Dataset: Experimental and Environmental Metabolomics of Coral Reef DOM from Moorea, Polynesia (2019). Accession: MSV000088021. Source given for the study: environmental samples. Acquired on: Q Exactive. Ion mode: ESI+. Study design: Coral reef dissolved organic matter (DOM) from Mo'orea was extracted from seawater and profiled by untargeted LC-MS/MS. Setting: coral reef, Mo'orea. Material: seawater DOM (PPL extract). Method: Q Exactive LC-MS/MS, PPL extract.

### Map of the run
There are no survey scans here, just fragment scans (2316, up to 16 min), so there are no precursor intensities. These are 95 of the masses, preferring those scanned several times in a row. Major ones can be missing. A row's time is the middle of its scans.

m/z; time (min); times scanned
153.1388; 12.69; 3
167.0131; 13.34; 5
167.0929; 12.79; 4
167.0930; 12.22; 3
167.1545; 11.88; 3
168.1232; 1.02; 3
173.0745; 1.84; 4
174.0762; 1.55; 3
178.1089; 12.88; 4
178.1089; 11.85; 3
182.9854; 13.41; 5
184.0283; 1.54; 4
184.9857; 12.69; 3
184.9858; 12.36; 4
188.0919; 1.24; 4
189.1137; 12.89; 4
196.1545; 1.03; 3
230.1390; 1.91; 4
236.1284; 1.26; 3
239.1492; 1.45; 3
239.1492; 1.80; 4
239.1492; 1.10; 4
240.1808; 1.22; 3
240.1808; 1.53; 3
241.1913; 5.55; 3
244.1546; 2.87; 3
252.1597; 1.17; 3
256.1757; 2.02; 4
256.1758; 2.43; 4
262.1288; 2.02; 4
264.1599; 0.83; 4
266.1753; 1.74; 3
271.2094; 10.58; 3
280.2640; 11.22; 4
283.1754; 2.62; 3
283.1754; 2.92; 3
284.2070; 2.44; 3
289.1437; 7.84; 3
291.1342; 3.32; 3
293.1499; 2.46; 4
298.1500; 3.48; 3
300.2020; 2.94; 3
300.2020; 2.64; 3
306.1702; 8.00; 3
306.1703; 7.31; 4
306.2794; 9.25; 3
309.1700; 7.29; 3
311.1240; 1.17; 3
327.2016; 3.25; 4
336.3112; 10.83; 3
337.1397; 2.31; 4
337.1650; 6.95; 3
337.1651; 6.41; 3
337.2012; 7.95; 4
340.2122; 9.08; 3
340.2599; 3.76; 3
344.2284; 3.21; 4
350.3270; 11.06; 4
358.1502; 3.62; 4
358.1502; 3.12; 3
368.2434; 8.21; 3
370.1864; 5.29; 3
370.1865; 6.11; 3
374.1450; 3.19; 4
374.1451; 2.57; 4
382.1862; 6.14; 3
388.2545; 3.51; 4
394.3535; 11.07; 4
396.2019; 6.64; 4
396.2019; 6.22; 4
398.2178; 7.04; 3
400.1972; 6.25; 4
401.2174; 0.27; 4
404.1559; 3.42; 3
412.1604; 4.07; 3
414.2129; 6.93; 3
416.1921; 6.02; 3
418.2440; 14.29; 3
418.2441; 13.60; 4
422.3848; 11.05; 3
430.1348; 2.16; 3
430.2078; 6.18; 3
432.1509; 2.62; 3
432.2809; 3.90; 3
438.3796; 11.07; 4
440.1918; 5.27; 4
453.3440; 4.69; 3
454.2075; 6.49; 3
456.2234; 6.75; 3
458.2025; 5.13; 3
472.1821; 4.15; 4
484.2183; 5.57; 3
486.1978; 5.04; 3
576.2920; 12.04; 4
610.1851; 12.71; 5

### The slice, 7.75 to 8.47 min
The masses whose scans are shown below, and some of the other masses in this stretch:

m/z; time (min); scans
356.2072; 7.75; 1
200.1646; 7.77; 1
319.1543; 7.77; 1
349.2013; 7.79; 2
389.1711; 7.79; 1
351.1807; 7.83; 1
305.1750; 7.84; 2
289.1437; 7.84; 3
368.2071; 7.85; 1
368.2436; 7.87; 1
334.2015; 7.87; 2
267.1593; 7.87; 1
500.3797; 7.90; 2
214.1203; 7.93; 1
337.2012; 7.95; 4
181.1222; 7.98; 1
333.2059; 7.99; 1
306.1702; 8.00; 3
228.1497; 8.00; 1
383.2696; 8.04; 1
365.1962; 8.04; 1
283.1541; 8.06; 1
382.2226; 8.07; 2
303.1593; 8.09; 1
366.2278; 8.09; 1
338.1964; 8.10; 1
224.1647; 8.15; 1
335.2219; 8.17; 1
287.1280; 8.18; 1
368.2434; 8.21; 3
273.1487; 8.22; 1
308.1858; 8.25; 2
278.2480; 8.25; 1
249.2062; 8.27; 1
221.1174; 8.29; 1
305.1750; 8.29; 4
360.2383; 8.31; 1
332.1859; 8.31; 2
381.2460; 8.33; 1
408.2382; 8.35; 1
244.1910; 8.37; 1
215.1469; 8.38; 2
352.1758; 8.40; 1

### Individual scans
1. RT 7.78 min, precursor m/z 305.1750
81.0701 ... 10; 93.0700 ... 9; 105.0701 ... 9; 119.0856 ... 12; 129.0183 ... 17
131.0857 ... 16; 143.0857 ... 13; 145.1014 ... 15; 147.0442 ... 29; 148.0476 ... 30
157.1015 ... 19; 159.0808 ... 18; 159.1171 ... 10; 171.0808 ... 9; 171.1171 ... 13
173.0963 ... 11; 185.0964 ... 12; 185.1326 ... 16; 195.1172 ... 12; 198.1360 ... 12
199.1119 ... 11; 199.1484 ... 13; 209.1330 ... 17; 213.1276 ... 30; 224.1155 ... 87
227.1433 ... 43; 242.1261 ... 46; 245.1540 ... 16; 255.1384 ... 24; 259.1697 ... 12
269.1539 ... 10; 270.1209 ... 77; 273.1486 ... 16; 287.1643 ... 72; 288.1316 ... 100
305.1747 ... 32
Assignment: Composition C18H25O4+; not identified further. This scan alone may not settle the call. Estimated probability 0.98.
Structure candidates for C18H24O4 [M+H]+, most likely first: C=C1CCC(C2CC(=O)OC2=O)C(=O)CCC2C1CC2(C)C (0.07); CC1=CC(=O)C(C)(CCC(=O)O)C2C3CC4CC12CC4(C)O3 (0.03); something else (0.90)
Peaks: 81.0701: C6H9+; 93.0700: C7H9+; 105.0701: C8H9+; 119.0856: C9H11+ (loss of C9H14O4); 129.0183: C5H5O4+ (loss of C13H20); 131.0857: C10H11+ (loss of C8H14O4); 143.0857: C11H11+ (loss of C7H14O4); 145.1014: C11H13+ (loss of C7H12O4); 147.0442: C9H7O2+ (loss of C9H18O2); 157.1015: C12H13+ (loss of C6H12O4); 159.0808: C11H11O+ (loss of C7H14O3); 159.1171: C12H15+ (loss of C6H10O4); 171.0808: C12H11O+ (loss of C6H14O3); 171.1171: C13H15+ (loss of C5H10O4); 173.0963: C12H13O+ (loss of C6H12O3); 185.0964: C13H13O+ (loss of C5H12O3); 185.1326: C14H17+ (loss of C4H8O4); 195.1172: C15H15+; 199.1119: C14H15O+ (loss of C4H10O3); 199.1484: C15H19+ (loss of C3H6O4); 209.1330: C16H17+; 213.1276: C15H17O+ (loss of C3H8O3); 227.1433: C16H19O+ (loss of C2H6O3); 245.1540: C16H21O2+ (loss of C2H4O2); 255.1384: C17H19O2+; 259.1697: C17H23O2+ (loss of CH2O2); 269.1539: C18H21O2+ (loss of 2 H2O); 273.1486: C17H21O3+ (loss of CH4O); 287.1643: C18H23O3+ (loss of H2O); 305.1747: precursor

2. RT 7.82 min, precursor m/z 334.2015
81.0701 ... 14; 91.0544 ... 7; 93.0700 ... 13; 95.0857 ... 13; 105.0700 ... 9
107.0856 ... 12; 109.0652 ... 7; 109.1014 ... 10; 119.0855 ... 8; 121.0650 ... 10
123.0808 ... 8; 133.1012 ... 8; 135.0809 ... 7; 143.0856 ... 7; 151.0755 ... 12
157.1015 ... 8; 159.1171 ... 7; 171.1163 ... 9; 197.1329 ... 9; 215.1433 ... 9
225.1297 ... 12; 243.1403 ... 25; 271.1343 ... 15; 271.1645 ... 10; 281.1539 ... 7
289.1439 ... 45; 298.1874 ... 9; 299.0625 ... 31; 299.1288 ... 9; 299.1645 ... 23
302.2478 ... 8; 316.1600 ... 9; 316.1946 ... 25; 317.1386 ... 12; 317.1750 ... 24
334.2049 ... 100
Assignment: Precursor loses NH3 to 317.1750, H2O + NH3 to 299.1645, C2H7N to 289.1439. Low-mass fragments fit 159.1171 C12H15+, 157.1015 C12H13+, 143.0856 C11H11+, 135.0809 C9H11O+, 133.1012 C10H13+, 123.0808 C8H11O+, 121.0650 C8H9O+, 119.0855 C9H11+, 109.1014 C8H13+, 109.0652 C7H9O+, 107.0856 C8H11+, 105.0700 C8H9+, 95.0857 C7H11+, 93.0700 C7H9+, 91.0544 C7H7+, 81.0701 C6H9+. No confident formula. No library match.

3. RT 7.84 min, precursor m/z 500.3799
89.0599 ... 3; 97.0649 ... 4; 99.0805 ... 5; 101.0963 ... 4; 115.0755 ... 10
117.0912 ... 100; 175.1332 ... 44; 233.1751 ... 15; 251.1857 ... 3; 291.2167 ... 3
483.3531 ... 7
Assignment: [M+NH4]+ of C24H50O9, probably PPG (8), CC(O)COC(C)COC(C)COC(C)COC(C)COC(C)COC(C)COC(C)CO. Estimated probability 0.74. Likely class: Organooxygen compounds.
Structure candidates for C24H50O9 [M+NH4]+, most likely first: PPG (8), CC(O)COC(C)COC(C)COC(C)COC(C)COC(C)COC(C)COC(C)CO (0.74); OCCCOCCCOCCCOCCCOCCCOCCCOCCCOCCCO (0.05); CC(O)COC(C)COC(C)COC(C)COCC(C)OCC(C)OCC(C)OCC(C)O (0.04); something else (0.17)
Peaks: 99.0805: C6H11O+; 115.0755: C6H11O2+; 117.0912: C6H13O2+; 175.1332: C9H19O3+; 233.1751: C12H25O4+; 483.3531: C24H51O9+ (loss of NH3)

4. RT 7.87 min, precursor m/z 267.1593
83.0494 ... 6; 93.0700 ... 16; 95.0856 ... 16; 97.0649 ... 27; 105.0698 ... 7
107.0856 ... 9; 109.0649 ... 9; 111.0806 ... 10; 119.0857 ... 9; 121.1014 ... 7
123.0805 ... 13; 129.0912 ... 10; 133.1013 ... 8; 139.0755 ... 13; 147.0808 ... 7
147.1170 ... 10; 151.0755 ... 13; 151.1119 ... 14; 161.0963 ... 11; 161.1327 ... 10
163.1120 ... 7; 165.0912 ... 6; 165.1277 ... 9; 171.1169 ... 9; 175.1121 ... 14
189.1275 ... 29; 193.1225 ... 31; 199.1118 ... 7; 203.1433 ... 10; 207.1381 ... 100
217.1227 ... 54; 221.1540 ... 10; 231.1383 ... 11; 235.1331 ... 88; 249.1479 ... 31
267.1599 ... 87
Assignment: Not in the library, but it fragments like Methyl jasmonate (CCC=CCC1C(=O)CCC1CC(=O)OC) offset by +42.0106 = +C2H2O. (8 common, 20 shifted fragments) Formula C15H22O4, [M+H]+. The formula is firmer than the structure.
Peaks: 83.0494: C5H7O+ (loss of C10H16O3); 93.0700: C7H9+ (loss of C8H14O4); 95.0856: C7H11+ (loss of C8H12O4); 97.0649: C6H9O+ (loss of C9H14O3); 105.0698: C8H9+ (loss of C7H14O4); 107.0856: C8H11+ (loss of C7H12O4); 109.0649: C7H9O+ (loss of C8H14O3); 111.0806: C7H11O+ (loss of C8H12O3); 119.0857: C9H11+ (loss of C6H12O4); 121.1014: C9H13+ (loss of C6H10O4); 123.0805: C8H11O+ (loss of C7H12O3); 133.1013: C10H13+ (loss of C5H10O4); 139.0755: C8H11O2+ (loss of C7H12O2); 147.0808: C10H11O+ (loss of C5H12O3); 147.1170: C11H15+ (loss of C4H8O4); 151.0755: C9H11O2+ (loss of C6H12O2); 151.1119: C10H15O+ (loss of C5H8O3); 161.0963: C11H13O+ (loss of C4H10O3); 161.1327: C12H17+ (loss of C3H6O4); 163.1120: C11H15O+ (loss of C4H8O3); 165.0912: C10H13O2+ (loss of C5H10O2); 165.1277: C11H17O+ (loss of C4H6O3); 175.1121: C12H15O+ (loss of C3H8O3); 189.1275: C13H17O+ (loss of C2H6O3); 193.1225: C12H17O2+ (loss of C3H6O2); 203.1433: C14H19O+ (loss of CH2O2 + H2O); 207.1381: C13H19O2+ (loss of C2H4O2); 217.1227: C14H17O2+; 231.1383: C15H19O2+ (loss of 2 H2O); 235.1331: C14H19O3+ (loss of CH4O); 249.1479: C15H21O3+ (loss of H2O); 267.1599: precursor

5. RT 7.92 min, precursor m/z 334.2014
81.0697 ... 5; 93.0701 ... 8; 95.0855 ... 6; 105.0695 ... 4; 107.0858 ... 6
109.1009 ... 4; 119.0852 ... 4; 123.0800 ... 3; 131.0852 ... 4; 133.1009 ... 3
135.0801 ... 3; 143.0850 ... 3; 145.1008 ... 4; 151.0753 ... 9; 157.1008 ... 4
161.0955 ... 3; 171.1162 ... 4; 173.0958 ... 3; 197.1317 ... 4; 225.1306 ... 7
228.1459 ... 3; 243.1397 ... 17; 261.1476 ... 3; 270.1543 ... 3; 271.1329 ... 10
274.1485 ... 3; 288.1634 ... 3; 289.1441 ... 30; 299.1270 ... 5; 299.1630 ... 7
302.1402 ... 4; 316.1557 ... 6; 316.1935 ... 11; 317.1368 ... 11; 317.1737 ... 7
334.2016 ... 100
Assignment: Composition C19H28NO4+; not identified further. Estimated probability 0.99.
Peaks: 81.0697: C6H9+; 93.0701: C7H9+; 95.0855: C7H11+; 105.0695: C8H9+; 107.0858: C8H11+; 109.1009: C8H13+; 119.0852: C9H11+; 123.0800: C8H11O+; 131.0852: C10H11+; 133.1009: C10H13+; 135.0801: C9H11O+ (loss of C10H17NO3); 143.0850: C11H11+ (loss of C8H17NO4); 145.1008: C11H13+ (loss of C8H15NO4); 151.0753: C9H11O2+ (loss of C10H17NO2); 157.1008: C12H13+ (loss of C7H15NO4); 161.0955: C11H13O+ (loss of C8H15NO3); 171.1162: C13H15+ (loss of C6H13NO4); 173.0958: C12H13O+ (loss of C7H15NO3); 271.1329: C17H19O3+; 289.1441: C17H21O4+ (loss of C2H7N); 334.2016: precursor

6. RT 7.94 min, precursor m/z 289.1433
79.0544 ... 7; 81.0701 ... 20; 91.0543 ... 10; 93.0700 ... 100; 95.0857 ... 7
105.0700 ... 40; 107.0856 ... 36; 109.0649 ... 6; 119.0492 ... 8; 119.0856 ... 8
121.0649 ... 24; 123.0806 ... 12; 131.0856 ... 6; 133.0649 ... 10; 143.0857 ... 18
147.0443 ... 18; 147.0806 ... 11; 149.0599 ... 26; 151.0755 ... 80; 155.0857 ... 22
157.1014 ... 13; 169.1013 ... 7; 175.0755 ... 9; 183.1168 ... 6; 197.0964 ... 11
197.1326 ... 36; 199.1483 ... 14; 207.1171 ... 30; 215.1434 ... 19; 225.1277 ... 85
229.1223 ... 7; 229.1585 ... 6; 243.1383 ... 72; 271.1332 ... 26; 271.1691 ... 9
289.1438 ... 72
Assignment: Composition C17H21O4+; not identified further. Estimated probability 1.00.
Peaks: 79.0544: C6H7+; 81.0701: C6H9+; 91.0543: C7H7+ (loss of C10H14O4); 93.0700: C7H9+ (loss of C10H12O4); 95.0857: C7H11+ (loss of C10H10O4); 105.0700: C8H9+ (loss of C9H12O4); 107.0856: C8H11+ (loss of C9H10O4); 109.0649: C7H9O+ (loss of C10H12O3); 119.0492: C8H7O+ (loss of C9H14O3); 119.0856: C9H11+ (loss of C8H10O4); 121.0649: C8H9O+ (loss of C9H12O3); 123.0806: C8H11O+ (loss of C9H10O3); 131.0856: C10H11+ (loss of C7H10O4); 133.0649: C9H9O+ (loss of C8H12O3); 143.0857: C11H11+ (loss of C6H10O4); 147.0443: C9H7O2+ (loss of C8H14O2); 147.0806: C10H11O+ (loss of C7H10O3); 149.0599: C9H9O2+ (loss of C8H12O2); 151.0755: C9H11O2+ (loss of C8H10O2); 155.0857: C12H11+ (loss of C5H10O4); 157.1014: C12H13+ (loss of C5H8O4); 169.1013: C13H13+ (loss of C4H8O4); 175.0755: C11H11O2+ (loss of C6H10O2); 183.1168: C14H15+ (loss of C3H6O4); 197.0964: C14H13O+ (loss of C3H8O3); 197.1326: C15H17+ (loss of C2H4O4); 199.1483: C15H19+ (loss of C2H2O4); 207.1171: C16H15+; 215.1434: C15H19O+ (loss of C2H2O3); 225.1277: C16H17O+ (loss of CH2O2 + H2O); 229.1223: C15H17O2+ (loss of C2H4O2); 243.1383: C16H19O2+ (loss of CH2O2); 271.1332: C17H19O3+ (loss of H2O); 289.1438: precursor

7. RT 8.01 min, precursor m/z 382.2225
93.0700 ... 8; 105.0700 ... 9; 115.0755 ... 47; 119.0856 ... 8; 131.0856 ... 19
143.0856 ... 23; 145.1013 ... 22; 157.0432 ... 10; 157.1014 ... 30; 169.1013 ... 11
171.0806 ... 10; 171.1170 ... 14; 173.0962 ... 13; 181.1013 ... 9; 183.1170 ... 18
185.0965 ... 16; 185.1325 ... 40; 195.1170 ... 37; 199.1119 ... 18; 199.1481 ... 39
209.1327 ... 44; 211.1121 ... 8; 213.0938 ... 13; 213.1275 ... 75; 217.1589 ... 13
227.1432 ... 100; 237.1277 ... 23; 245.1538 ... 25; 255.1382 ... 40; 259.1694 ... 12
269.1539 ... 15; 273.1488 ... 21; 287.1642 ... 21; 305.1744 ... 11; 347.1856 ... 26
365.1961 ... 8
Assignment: Ion C20H32NO6+, likely [M+NH4]+ of C20H28O6; structure open. Estimated probability 0.98.
Peaks: 93.0700: C7H9+; 105.0700: C8H9+; 115.0755: C6H11O2+; 119.0856: C9H11+; 131.0856: C10H11+; 143.0856: C11H11+; 145.1013: C11H13+; 157.1014: C12H13+; 169.1013: C13H13+; 171.0806: C12H11O+; 171.1170: C13H15+; 173.0962: C12H13O+; 181.1013: C14H13+; 183.1170: C14H15+; 185.0965: C13H13O+; 185.1325: C14H17+ (loss of C6H15NO6); 195.1170: C15H15+; 199.1119: C14H15O+; 199.1481: C15H19+ (loss of C5H13NO6); 209.1327: C16H17+; 217.1589: C15H21O+ (loss of C5H11NO5); 237.1277: C17H17O+; 245.1538: C16H21O2+ (loss of C4H11NO4); 255.1382: C17H19O2+; 259.1694: C17H23O2+ (loss of C3H9NO4); 269.1539: C18H21O2+; 273.1488: C17H21O3+; 287.1642: C18H23O3+; 305.1744: C18H25O4+ (loss of C2H7NO2); 347.1856: C20H27O5+ (loss of H2O + NH3); 365.1961: C20H29O6+ (loss of NH3)

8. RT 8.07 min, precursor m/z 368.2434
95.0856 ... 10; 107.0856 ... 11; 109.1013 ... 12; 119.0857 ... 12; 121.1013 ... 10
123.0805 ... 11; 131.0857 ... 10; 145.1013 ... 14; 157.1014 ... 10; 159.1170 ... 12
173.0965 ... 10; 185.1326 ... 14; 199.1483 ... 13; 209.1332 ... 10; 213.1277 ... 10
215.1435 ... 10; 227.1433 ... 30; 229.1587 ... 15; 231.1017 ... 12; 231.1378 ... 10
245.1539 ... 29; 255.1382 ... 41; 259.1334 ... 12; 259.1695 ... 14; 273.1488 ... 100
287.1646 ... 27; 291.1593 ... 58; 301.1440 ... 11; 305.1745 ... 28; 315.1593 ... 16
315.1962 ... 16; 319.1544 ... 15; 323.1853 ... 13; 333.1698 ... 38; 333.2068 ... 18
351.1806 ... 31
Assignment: Ion C20H34NO5+, likely [M+NH4]+ of C20H30O5; structure open. Estimated probability 0.99.
Peaks: 95.0856: C7H11+; 107.0856: C8H11+; 109.1013: C8H13+; 119.0857: C9H11+; 121.1013: C9H13+; 123.0805: C8H11O+; 131.0857: C10H11+; 145.1013: C11H13+; 157.1014: C12H13+; 159.1170: C12H15+; 173.0965: C12H13O+; 185.1326: C14H17+; 199.1483: C15H19+; 255.1382: C17H19O2+; 259.1695: C17H23O2+; 273.1488: C17H21O3+; 287.1646: C18H23O3+; 291.1593: C17H23O4+; 305.1745: C18H25O4+; 315.1962: C20H27O3+ (loss of 2 H2O + NH3); 323.1853: C18H27O5+ (loss of C2H7N); 333.2068: C20H29O4+ (loss of H2O + NH3)

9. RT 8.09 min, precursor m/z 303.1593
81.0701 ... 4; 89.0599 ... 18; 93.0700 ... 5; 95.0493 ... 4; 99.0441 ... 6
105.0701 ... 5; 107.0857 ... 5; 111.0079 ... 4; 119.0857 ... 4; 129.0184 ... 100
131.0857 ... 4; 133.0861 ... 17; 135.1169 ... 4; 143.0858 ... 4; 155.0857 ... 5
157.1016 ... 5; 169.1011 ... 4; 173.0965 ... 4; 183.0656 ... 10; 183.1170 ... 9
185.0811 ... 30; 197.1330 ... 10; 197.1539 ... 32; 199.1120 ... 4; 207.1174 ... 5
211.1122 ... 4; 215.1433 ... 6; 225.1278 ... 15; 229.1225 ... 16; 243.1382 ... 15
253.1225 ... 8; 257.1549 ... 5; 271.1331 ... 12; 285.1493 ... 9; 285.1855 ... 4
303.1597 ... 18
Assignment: Best ion formula, uncertain: C18H23O4+. Estimated probability 0.87.
Peaks: 93.0700: C7H9+; 95.0493: C6H7O+; 99.0441: C5H7O2+; 105.0701: C8H9+ (loss of C10H14O4); 107.0857: C8H11+ (loss of C10H12O4); 119.0857: C9H11+ (loss of C9H12O4); 129.0184: C5H5O4+ (loss of C13H18); 143.0858: C11H11+ (loss of C7H12O4); 155.0857: C12H11+ (loss of C6H12O4); 157.1016: C12H13+ (loss of C6H10O4); 183.0656: C9H11O4+ (loss of C9H12); 183.1170: C14H15+ (loss of C4H8O4); 185.0811: C9H13O4+ (loss of C9H10); 197.1330: C15H17+ (loss of C3H6O4); 207.1174: C16H15+; 211.1122: C15H15O+ (loss of C3H8O3); 215.1433: C15H19O+ (loss of C3H4O3); 225.1278: C16H17O+ (loss of C2H6O3); 229.1225: C15H17O2+ (loss of C3H6O2); 243.1382: C16H19O2+ (loss of C2H4O2); 253.1225: C17H17O2+; 257.1549: C17H21O2+ (loss of CH2O2); 271.1331: C17H19O3+ (loss of CH4O); 285.1493: C18H21O3+ (loss of H2O); 303.1597: precursor

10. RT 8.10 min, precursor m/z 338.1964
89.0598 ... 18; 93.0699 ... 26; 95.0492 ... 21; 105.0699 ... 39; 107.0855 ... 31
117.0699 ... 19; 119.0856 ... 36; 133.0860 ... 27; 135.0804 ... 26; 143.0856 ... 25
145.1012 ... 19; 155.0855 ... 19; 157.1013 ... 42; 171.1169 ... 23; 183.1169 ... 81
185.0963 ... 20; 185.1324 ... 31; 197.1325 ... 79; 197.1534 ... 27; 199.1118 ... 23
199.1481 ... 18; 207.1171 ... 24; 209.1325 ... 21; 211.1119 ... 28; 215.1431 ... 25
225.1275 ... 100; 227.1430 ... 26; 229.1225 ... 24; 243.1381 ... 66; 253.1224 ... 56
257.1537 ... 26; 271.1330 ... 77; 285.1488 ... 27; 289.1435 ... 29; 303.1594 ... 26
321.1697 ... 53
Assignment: Ion C18H28NO5+, likely [M+NH4]+ of C18H24O5; structure open. Estimated probability 1.00.
Peaks: 93.0699: C7H9+; 95.0492: C6H7O+; 105.0699: C8H9+; 107.0855: C8H11+; 117.0699: C9H9+; 119.0856: C9H11+; 135.0804: C9H11O+; 143.0856: C11H11+ (loss of C7H17NO5); 145.1012: C11H13+ (loss of C7H15NO5); 155.0855: C12H11+; 157.1013: C12H13+ (loss of C6H15NO5); 171.1169: C13H15+ (loss of C5H13NO5); 183.1169: C14H15+; 185.0963: C13H13O+; 185.1324: C14H17+ (loss of C4H11NO5); 197.1325: C15H17+; 197.1534: C12H21O2+ (loss of C6H7NO3); 199.1481: C15H19+ (loss of C3H9NO5); 207.1171: C16H15+; 209.1325: C16H17+; 211.1119: C15H15O+; 215.1431: C15H19O+ (loss of C3H9NO4); 225.1275: C16H17O+; 227.1430: C16H19O+; 229.1225: C15H17O2+; 243.1381: C16H19O2+; 253.1224: C17H17O2+; 257.1537: C17H21O2+; 271.1330: C17H19O3+; 285.1488: C18H21O3+ (loss of 2 H2O + NH3); 289.1435: C17H21O4+; 303.1594: C18H23O4+ (loss of H2O + NH3); 321.1697: C18H25O5+ (loss of NH3)

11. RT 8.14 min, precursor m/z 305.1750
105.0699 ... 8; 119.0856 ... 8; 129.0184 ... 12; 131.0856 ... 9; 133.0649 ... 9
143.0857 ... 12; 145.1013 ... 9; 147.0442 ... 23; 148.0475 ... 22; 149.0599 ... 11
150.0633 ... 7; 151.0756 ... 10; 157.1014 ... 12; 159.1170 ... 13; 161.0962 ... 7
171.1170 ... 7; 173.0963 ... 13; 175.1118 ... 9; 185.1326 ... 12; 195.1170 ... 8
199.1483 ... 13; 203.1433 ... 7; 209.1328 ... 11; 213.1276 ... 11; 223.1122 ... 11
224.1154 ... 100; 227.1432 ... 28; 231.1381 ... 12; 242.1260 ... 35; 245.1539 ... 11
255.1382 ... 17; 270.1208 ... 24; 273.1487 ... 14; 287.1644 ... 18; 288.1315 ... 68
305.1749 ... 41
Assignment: Composition C18H25O4+; not identified further. This scan alone may not settle the call. Estimated probability 0.96.
Peaks: 105.0699: C8H9+; 119.0856: C9H11+ (loss of C9H14O4); 129.0184: C5H5O4+ (loss of C13H20); 131.0856: C10H11+ (loss of C8H14O4); 133.0649: C9H9O+ (loss of C9H16O3); 143.0857: C11H11+ (loss of C7H14O4); 145.1013: C11H13+ (loss of C7H12O4); 147.0442: C9H7O2+ (loss of C9H18O2); 149.0599: C9H9O2+ (loss of C9H16O2); 151.0756: C9H11O2+ (loss of C9H14O2); 157.1014: C12H13+ (loss of C6H12O4); 159.1170: C12H15+ (loss of C6H10O4); 161.0962: C11H13O+ (loss of C7H12O3); 171.1170: C13H15+ (loss of C5H10O4); 173.0963: C12H13O+ (loss of C6H12O3); 175.1118: C12H15O+ (loss of C6H10O3); 185.1326: C14H17+ (loss of C4H8O4); 195.1170: C15H15+; 199.1483: C15H19+ (loss of C3H6O4); 203.1433: C14H19O+ (loss of C4H6O3); 209.1328: C16H17+; 213.1276: C15H17O+ (loss of C3H8O3); 223.1122: C16H15O+; 227.1432: C16H19O+ (loss of C2H6O3); 231.1381: C15H19O2+ (loss of C3H6O2); 245.1539: C16H21O2+ (loss of C2H4O2); 255.1382: C17H19O2+; 273.1487: C17H21O3+ (loss of CH4O); 287.1644: C18H23O3+ (loss of H2O); 305.1749: precursor

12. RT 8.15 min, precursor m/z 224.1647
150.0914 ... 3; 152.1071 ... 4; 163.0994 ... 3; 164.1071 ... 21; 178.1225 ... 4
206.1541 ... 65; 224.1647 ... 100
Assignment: Ion C13H22NO2+, likely [M+H]+ of C13H21NO2; structure open. Estimated probability 0.86.
Peaks: 150.0914: C9H12NO+ (loss of C4H10O); 152.1071: C9H14NO+ (loss of C4H8O); 164.1071: C10H14NO+ (loss of C3H8O); 178.1225: C11H16NO+ (loss of C2H6O); 206.1541: C13H20NO+ (loss of H2O); 224.1647: precursor

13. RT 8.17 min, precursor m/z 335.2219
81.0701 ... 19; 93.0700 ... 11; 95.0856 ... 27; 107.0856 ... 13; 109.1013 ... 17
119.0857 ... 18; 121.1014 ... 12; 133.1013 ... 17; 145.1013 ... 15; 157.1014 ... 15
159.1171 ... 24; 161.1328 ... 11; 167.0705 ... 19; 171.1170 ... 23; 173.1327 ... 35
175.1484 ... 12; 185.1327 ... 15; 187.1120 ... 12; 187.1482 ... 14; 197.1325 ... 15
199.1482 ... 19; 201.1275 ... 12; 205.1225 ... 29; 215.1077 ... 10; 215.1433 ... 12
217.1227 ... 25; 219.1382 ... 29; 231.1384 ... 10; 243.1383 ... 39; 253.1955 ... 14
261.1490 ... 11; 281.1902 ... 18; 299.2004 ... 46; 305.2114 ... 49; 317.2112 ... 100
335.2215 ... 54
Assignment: Composition C20H31O4+; not identified further. Estimated probability 1.00.
Peaks: 81.0701: C6H9+; 93.0700: C7H9+; 95.0856: C7H11+; 107.0856: C8H11+; 109.1013: C8H13+; 119.0857: C9H11+; 121.1014: C9H13+; 133.1013: C10H13+; 145.1013: C11H13+ (loss of C9H18O4); 157.1014: C12H13+ (loss of C8H18O4); 159.1171: C12H15+ (loss of C8H16O4); 161.1328: C12H17+ (loss of C8H14O4); 167.0705: C9H11O3+ (loss of C11H20O); 171.1170: C13H15+ (loss of C7H16O4); 173.1327: C13H17+ (loss of C7H14O4); 175.1484: C13H19+ (loss of C7H12O4); 185.1327: C14H17+ (loss of C6H14O4); 187.1120: C13H15O+ (loss of C7H16O3); 187.1482: C14H19+ (loss of C6H12O4); 199.1482: C15H19+ (loss of C5H12O4); 201.1275: C14H17O+ (loss of C6H14O3); 205.1225: C13H17O2+ (loss of C7H14O2); 215.1433: C15H19O+ (loss of C5H12O3); 217.1227: C14H17O2+ (loss of C6H14O2); 219.1382: C14H19O2+ (loss of C6H12O2); 231.1384: C15H19O2+ (loss of C5H12O2); 253.1955: C19H25+; 261.1490: C16H21O3+ (loss of C4H10O); 281.1902: C20H25O+ (loss of 3 H2O); 299.2004: C20H27O2+ (loss of 2 H2O); 305.2114: C19H29O3+ (loss of CH2O); 317.2112: C20H29O3+ (loss of H2O); 335.2215: precursor

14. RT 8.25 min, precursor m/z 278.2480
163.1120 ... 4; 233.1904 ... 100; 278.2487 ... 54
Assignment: Composition C18H32NO+; not identified further. Estimated probability 1.00. Likely class: Benzene and substituted derivatives.
Peaks: 233.1904: C16H25O+ (loss of C2H7N); 278.2487: precursor

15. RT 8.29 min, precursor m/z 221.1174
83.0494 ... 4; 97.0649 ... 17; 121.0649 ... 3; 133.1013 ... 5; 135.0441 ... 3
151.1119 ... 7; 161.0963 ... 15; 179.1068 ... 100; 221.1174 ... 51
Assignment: Composition C13H17O3+; not identified further. Estimated probability 1.00.
Peaks: 83.0494: C5H7O+ (loss of C8H10O2); 97.0649: C6H9O+ (loss of C7H8O2); 133.1013: C10H13+ (loss of C3H4O3); 151.1119: C10H15O+ (loss of C3H2O2); 161.0963: C11H13O+ (loss of C2H4O2); 179.1068: C11H15O2+ (loss of C2H2O); 221.1174: precursor

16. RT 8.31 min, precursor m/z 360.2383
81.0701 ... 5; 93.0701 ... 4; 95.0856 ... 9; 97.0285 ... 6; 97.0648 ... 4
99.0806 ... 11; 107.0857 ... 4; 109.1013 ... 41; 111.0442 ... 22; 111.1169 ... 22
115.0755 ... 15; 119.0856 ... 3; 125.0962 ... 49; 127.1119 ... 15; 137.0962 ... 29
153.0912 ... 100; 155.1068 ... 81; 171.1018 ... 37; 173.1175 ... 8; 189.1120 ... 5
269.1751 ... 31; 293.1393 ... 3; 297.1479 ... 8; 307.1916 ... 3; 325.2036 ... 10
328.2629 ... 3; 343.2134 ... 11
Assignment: Composition C18H34NO6+; not identified further. Estimated probability 1.00.
Peaks: 81.0701: C6H9+; 95.0856: C7H11+; 97.0285: C5H5O2+; 97.0648: C6H9O+; 99.0806: C6H11O+; 107.0857: C8H11+; 109.1013: C8H13+; 111.0442: C6H7O2+; 111.1169: C8H15+; 115.0755: C6H11O2+; 125.0962: C8H13O+; 127.1119: C8H15O+; 137.0962: C9H13O+; 153.0912: C9H13O2+; 155.1068: C9H15O2+; 171.1018: C9H15O3+ (loss of C9H19NO3); 173.1175: C9H17O3+ (loss of C9H17NO3); 189.1120: C9H17O4+ (loss of C9H17NO2); 269.1751: C15H25O4+ (loss of C3H9NO2)

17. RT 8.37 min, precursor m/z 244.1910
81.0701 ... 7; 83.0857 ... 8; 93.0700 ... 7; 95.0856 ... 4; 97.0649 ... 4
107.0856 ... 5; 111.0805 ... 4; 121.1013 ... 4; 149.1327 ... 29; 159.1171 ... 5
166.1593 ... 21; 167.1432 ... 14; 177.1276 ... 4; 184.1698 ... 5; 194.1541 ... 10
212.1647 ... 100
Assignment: Ion C13H26NO3+, likely [M+H]+ of C13H25NO3; structure open. Estimated probability 1.00. Likely class: Fatty Acyls.
Peaks: 81.0701: C6H9+ (loss of C7H17NO3); 83.0857: C6H11+ (loss of C7H15NO3); 93.0700: C7H9+; 107.0856: C8H11+; 121.1013: C9H13+; 149.1327: C11H17+; 159.1171: C12H15+; 166.1593: C11H20N+ (loss of C2H6O3); 167.1432: C11H19O+ (loss of C2H7NO2); 184.1698: C11H22NO+ (loss of C2H4O2); 194.1541: C12H20NO+; 212.1647: C12H22NO2+ (loss of CH4O)

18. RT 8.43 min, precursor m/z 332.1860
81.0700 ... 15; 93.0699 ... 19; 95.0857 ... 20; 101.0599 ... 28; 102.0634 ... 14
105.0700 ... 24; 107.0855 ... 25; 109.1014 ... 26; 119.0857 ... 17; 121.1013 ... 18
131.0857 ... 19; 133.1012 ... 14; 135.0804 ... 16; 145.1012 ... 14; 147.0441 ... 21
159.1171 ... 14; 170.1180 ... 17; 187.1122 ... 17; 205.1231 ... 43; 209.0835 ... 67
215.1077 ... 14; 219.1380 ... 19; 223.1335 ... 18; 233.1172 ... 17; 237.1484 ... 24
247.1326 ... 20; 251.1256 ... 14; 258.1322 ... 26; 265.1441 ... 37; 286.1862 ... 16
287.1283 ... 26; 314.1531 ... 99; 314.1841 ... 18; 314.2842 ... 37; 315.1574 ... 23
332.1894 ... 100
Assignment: Composition C19H26NO4+; not identified further. Estimated probability 0.98.
Peaks: 81.0700: C6H9+; 93.0699: C7H9+; 95.0857: C7H11+; 101.0599: C5H9O2+; 105.0700: C8H9+; 107.0855: C8H11+; 109.1014: C8H13+; 119.0857: C9H11+; 121.1013: C9H13+; 131.0857: C10H11+; 133.1012: C10H13+ (loss of C9H13NO4); 135.0804: C9H11O+ (loss of C10H15NO3); 145.1012: C11H13+ (loss of C8H13NO4); 147.0441: C9H7O2+ (loss of C10H19NO2); 159.1171: C12H15+ (loss of C7H11NO4); 170.1180: C9H16NO2+ (loss of C10H10O2); 187.1122: C13H15O+ (loss of C6H11NO3); 205.1231: C13H17O2+ (loss of C6H9NO2); 215.1077: C14H15O2+ (loss of C5H11NO2); 219.1380: C14H19O2+ (loss of C5H7NO2); 223.1335: C13H19O3+ (loss of C6H7NO); 233.1172: C14H17O3+ (loss of C5H9NO); 237.1484: C14H21O3+ (loss of C5H5NO); 247.1326: C15H19O3+ (loss of C4H7NO); 265.1441: C15H21O4+ (loss of C4H5N); 287.1283: C17H19O4+ (loss of C2H7N); 332.1894: precursor

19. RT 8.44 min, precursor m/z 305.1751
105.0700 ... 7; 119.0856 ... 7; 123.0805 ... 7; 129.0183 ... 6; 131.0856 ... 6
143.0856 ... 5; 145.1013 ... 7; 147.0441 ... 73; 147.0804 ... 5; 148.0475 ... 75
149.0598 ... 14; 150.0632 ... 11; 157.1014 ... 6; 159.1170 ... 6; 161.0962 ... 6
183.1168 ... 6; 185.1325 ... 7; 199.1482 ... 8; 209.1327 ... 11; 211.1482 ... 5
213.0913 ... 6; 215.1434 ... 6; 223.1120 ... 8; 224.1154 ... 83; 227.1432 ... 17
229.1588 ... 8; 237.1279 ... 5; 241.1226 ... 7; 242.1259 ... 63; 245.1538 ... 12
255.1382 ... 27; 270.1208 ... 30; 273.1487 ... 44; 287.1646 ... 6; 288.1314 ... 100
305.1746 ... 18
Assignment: Composition C18H25O4+; not identified further. This scan alone may not settle the call. Some main peaks are unassigned, so the spectrum may be mixed.

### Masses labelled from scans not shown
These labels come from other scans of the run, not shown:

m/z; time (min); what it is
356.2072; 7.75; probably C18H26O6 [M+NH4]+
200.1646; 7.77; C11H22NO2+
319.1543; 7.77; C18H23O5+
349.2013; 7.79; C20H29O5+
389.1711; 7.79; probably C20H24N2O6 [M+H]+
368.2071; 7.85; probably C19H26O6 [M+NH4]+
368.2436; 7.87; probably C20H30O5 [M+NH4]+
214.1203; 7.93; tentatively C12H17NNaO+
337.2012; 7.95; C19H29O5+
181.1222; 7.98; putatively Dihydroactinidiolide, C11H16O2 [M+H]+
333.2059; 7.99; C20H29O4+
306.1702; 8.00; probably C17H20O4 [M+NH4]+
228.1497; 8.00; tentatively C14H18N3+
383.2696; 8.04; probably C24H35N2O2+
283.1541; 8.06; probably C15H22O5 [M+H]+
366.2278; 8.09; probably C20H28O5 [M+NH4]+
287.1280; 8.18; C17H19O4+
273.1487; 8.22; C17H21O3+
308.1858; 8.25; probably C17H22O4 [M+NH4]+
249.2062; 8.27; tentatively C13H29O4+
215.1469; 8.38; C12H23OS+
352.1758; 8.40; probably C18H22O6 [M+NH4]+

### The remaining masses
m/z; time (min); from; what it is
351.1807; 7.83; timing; probably [M+H]+ of the molecule that gives 368.2071 (C19H26O6)
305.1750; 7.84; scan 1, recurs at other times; probably C18H25O4+ (perhaps background, or a peak's tail)
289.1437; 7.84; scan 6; C17H21O4+
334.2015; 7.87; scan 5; C19H28NO4+
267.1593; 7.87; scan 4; probably C15H22O4 [M+H]+
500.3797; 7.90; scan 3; likely PPG (8), C24H50O9 [M+NH4]+, usually a lab contaminant
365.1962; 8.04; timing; probably [M+H]+ of the molecule that gives 382.2226 (C20H28O6)
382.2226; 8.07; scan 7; probably C20H28O6 [M+NH4]+
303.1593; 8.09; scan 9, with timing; probably [M+H-H2O]+ of the molecule that gives 338.1964 (C18H24O5)
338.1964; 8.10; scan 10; probably C18H24O5 [M+NH4]+
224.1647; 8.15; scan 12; probably C13H21NO2 [M+H]+
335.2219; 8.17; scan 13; C20H31O4+
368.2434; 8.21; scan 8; probably C20H30O5 [M+NH4]+
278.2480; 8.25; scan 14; C18H32NO+
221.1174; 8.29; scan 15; C13H17O3+
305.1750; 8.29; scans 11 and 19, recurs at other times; probably C18H25O4+ (perhaps background, or a peak's tail)
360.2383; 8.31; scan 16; C18H34NO6+
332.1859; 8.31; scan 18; C19H26NO4+
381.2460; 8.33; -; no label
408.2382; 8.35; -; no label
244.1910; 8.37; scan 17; probably C13H25NO3 [M+H]+

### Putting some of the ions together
- At 7.85 min, 2 masses probably come from one molecule, C19H26O6: 368.2071 [M+NH4]+ and 351.1807 [M+H]+.
- At 8.07 min, 2 masses probably come from one molecule, C20H28O6: 382.2226 [M+NH4]+ and 365.1962 [M+H]+.
- At 8.10 min, 2 masses probably come from one molecule, C18H24O5: 338.1964 [M+NH4]+ and 303.1593 [M+H-H2O]+.